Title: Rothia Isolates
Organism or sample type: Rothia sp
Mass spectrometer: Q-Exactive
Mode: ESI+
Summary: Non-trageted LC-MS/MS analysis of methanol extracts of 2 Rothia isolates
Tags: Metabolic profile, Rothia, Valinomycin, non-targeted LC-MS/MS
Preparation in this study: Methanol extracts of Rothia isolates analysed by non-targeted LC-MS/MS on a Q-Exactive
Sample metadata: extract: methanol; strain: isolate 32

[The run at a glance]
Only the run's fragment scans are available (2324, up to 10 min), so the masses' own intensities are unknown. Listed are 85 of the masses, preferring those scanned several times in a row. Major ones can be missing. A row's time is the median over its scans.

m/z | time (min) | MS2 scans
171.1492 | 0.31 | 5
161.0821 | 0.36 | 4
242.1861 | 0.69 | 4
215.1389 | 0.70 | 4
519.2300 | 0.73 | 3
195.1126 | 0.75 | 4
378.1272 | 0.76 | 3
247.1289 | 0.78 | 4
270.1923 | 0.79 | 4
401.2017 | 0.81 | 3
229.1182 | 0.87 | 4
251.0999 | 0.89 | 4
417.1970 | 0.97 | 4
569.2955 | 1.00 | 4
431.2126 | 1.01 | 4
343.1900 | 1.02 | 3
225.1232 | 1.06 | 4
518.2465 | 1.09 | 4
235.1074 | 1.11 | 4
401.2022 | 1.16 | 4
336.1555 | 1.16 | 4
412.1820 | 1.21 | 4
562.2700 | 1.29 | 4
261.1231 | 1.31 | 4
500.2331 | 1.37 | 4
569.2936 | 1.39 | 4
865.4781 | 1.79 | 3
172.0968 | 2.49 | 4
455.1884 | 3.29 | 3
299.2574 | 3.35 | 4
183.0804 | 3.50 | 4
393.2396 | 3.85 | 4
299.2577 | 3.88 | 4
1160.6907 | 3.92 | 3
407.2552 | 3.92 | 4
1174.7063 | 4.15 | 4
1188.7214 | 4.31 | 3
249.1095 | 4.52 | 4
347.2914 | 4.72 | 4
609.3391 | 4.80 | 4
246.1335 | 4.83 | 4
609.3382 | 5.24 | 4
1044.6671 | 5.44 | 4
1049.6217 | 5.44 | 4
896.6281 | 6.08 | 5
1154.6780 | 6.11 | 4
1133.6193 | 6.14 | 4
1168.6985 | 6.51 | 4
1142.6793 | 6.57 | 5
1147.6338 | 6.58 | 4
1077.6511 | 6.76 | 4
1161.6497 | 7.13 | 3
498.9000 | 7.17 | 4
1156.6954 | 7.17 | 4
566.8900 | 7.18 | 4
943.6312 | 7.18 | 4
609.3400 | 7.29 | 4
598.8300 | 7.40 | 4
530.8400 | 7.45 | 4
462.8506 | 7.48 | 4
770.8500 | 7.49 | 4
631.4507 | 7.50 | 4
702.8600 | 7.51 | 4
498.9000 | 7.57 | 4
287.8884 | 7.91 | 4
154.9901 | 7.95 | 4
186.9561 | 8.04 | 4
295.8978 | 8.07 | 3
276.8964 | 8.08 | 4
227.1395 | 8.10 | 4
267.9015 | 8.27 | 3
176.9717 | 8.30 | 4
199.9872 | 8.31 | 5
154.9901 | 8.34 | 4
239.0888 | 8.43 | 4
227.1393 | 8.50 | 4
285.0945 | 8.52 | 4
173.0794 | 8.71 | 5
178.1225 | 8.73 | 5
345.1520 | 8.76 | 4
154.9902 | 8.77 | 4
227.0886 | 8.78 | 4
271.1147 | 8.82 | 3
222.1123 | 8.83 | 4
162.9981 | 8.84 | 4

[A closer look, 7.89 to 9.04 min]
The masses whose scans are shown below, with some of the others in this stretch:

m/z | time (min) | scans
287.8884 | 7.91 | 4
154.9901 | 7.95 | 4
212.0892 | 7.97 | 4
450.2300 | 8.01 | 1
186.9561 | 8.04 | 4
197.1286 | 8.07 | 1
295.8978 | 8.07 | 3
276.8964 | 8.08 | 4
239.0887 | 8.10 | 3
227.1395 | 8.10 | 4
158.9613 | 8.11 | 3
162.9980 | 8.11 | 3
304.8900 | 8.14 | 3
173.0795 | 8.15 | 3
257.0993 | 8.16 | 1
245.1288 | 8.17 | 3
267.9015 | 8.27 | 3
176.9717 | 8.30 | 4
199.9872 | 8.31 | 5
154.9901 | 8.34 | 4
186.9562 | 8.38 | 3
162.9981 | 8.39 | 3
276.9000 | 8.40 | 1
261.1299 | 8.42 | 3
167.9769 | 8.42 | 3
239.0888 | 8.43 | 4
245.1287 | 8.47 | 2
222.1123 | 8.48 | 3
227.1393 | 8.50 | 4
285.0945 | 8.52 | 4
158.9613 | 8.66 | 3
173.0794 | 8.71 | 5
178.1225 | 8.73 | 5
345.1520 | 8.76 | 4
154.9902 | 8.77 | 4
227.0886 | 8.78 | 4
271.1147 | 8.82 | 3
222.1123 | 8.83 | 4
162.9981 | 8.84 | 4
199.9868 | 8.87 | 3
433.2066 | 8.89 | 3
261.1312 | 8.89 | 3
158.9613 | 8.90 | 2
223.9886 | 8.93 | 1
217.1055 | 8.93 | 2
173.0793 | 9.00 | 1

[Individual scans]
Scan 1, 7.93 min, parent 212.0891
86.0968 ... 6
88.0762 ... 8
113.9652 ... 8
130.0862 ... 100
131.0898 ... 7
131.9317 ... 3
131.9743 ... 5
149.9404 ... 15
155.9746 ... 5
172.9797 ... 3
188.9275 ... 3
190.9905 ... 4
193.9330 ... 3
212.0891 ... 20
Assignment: Ion C8H15NNaO4+, likely [M+Na]+ of C8H15NO4; structure open. (p = 0.93). Likely class: Carboxylic acids and derivatives.
Structure candidates for C8H15NO4 [M+Na]+, most likely first:
- CC(=O)OCCN(CCO)C(C)=O (in silico): 19%
- something else: 81%

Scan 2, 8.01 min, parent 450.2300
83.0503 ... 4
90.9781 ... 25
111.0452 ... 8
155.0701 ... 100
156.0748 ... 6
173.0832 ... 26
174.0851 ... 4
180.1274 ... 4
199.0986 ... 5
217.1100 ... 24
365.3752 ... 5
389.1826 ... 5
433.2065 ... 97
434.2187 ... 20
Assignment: Ranked ion formulas (unconfirmed): C23H34FN3O3P+, score 0.96. Top candidate: [M+H]+ of C23H33FN3O3P. By mass alone: 155.0701 C8H11O3+.

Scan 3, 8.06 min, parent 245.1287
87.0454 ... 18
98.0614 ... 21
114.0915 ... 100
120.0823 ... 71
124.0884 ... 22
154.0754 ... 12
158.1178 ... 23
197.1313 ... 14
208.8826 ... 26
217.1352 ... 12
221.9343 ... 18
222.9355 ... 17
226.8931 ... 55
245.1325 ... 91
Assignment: Not annotated.

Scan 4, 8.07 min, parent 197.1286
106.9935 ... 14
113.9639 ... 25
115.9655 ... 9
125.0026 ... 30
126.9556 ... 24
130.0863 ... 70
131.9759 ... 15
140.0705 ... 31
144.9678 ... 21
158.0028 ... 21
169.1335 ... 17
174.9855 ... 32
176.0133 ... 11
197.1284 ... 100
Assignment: Mass differences fit CO to 169.1335. By mass alone: 169.1335 C9H17N2O+, 140.0705 C7H10NO2+, 130.0863 C6H12NO2+.

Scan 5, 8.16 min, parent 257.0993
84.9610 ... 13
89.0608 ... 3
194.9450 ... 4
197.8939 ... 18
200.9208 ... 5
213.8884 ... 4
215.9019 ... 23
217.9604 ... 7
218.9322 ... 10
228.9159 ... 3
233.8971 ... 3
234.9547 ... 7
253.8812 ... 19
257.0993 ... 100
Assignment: Likely inorganic or metal-containing ion. (p = 0.80)

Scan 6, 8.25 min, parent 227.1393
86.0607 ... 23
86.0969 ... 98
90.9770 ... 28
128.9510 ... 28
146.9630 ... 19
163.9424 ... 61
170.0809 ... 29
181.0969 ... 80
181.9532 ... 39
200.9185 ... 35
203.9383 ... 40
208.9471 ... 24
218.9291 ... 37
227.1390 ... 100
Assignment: Tentative composition C11H19N2O3+. The call may need more than this one scan.

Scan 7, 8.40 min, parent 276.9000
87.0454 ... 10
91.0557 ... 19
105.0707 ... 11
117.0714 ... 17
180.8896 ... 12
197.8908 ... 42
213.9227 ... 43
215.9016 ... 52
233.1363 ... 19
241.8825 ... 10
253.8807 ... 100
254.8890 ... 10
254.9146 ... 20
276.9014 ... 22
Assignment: Likely inorganic or metal-containing ion. (p = 0.80)

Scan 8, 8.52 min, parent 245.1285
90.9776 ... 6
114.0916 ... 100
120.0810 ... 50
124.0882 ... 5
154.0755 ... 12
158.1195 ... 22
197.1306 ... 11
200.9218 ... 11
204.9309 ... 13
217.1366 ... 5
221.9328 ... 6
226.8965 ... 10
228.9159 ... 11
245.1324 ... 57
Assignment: Ranked ion formulas (unconfirmed): C14H17N2O2+, score 0.40. By mass alone: 120.0810 C8H10N+. Commonly read as 120.0810 (phenylalanine immonium), though other structures fit.

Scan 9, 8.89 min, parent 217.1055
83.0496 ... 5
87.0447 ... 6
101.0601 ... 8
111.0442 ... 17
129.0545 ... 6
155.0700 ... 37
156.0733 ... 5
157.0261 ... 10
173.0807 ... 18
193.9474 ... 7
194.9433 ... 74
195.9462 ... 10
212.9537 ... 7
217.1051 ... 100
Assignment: Tentative composition C9H14N4NaO+. The call may need more than this one scan.

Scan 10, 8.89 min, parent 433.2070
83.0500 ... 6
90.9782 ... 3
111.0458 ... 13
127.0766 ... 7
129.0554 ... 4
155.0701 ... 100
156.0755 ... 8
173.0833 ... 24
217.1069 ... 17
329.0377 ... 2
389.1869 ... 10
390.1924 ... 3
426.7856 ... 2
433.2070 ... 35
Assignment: Tentative composition C20H33O10+. This ion alone may not settle the call. (p = 0.59)

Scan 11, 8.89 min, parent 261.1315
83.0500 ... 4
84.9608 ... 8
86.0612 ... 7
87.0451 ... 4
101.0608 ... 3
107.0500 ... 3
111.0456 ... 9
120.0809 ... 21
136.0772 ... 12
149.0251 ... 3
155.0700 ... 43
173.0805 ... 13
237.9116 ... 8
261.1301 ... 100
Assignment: By mass alone: 155.0700 C8H11O3+, 120.0809 C8H10N+. Commonly read as 120.0809 (phenylalanine immonium), though other structures fit.

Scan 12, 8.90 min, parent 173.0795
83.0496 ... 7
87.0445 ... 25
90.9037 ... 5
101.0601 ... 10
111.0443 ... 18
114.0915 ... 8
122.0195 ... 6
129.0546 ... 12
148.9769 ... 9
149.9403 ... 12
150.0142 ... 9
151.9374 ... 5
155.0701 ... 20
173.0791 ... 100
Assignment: The ion at 87.0445 would be the monomer if this is a proton-bound dimer. Mass differences fit H2O to 155.0701. By mass alone: 155.0701 C8H11O3+, 129.0546 C6H9O3+, 111.0443 C6H7O2+, 101.0601 C5H9O2+, 87.0445 C4H7O2+.

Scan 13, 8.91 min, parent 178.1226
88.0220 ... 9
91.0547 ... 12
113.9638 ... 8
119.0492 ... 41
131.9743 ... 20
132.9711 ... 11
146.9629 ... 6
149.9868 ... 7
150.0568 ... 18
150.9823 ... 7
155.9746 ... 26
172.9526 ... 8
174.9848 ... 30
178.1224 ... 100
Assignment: Tentative composition C11H16NO+.

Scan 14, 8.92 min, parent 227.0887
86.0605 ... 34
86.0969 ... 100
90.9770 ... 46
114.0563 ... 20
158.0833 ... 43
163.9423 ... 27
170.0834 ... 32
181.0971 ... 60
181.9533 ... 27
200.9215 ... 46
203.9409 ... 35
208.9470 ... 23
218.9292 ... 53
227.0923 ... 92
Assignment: No annotation.

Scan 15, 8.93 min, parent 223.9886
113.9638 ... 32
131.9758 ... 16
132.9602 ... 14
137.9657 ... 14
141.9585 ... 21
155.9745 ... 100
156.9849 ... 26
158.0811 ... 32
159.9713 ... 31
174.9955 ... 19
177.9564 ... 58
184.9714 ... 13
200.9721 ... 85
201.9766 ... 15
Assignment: Likely inorganic or metal-containing ion. (p = 0.80)

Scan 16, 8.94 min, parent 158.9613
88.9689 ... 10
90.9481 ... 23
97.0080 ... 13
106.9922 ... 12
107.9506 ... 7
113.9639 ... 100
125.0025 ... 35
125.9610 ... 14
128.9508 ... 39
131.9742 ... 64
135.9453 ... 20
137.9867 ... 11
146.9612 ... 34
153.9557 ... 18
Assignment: Likely inorganic or metal-containing ion. (p = 0.80)

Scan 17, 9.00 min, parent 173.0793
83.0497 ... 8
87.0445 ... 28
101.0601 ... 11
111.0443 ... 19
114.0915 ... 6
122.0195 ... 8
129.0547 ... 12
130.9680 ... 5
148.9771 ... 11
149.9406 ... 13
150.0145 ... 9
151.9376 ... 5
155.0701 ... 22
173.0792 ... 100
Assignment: The ion at 87.0445 would be the monomer if this is a proton-bound dimer. By mass alone: 155.0701 C8H11O3+, 129.0547 C6H9O3+, 111.0443 C6H7O2+, 101.0601 C5H9O2+.

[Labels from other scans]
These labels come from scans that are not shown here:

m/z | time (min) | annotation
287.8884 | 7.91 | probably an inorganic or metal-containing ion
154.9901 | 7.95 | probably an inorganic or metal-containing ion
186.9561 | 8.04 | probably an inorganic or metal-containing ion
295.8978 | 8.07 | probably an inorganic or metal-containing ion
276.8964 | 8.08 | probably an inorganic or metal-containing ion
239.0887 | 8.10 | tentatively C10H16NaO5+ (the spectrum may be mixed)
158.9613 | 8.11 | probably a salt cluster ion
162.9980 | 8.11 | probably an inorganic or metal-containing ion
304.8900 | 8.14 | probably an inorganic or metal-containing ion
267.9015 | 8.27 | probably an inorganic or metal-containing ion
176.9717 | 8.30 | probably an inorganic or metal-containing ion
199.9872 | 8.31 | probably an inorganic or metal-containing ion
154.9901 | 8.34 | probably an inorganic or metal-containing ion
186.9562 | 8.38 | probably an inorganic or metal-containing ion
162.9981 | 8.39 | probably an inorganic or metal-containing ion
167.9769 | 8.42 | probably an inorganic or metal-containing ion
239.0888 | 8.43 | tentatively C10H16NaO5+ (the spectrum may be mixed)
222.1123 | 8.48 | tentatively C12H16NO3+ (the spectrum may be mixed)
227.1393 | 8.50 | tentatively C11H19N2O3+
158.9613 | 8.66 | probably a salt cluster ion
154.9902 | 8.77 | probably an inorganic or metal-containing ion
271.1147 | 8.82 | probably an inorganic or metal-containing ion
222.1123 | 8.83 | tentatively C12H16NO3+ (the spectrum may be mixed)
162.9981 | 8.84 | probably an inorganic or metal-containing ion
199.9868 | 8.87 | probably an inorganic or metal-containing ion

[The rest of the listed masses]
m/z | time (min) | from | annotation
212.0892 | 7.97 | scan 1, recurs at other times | probably C8H15NO4 [M+Na]+ (perhaps background, or a peak's tail)
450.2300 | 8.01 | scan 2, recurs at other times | unknown (perhaps background, or a peak's tail)
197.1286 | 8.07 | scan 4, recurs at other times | unknown (perhaps background, or a peak's tail)
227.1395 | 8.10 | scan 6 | tentatively C11H19N2O3+
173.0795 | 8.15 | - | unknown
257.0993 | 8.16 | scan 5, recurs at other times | probably an inorganic or metal-containing ion (perhaps background, or a peak's tail)
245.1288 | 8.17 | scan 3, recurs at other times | unknown (perhaps background, or a peak's tail)
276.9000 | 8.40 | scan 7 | probably an inorganic or metal-containing ion
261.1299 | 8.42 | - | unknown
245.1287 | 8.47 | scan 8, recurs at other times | unknown (perhaps background, or a peak's tail)
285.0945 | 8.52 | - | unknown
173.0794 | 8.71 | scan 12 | unknown
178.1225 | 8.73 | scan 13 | tentatively C11H16NO+
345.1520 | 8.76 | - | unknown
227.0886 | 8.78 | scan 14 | unknown
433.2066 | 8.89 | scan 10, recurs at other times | tentatively C20H33O10+ (perhaps background, or a peak's tail)
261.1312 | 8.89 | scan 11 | unknown
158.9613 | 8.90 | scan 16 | probably an inorganic or metal-containing ion
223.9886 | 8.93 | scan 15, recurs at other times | probably an inorganic or metal-containing ion (perhaps background, or a peak's tail)
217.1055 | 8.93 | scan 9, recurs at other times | tentatively C9H14N4NaO+ (perhaps background, or a peak's tail)
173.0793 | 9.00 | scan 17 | unknown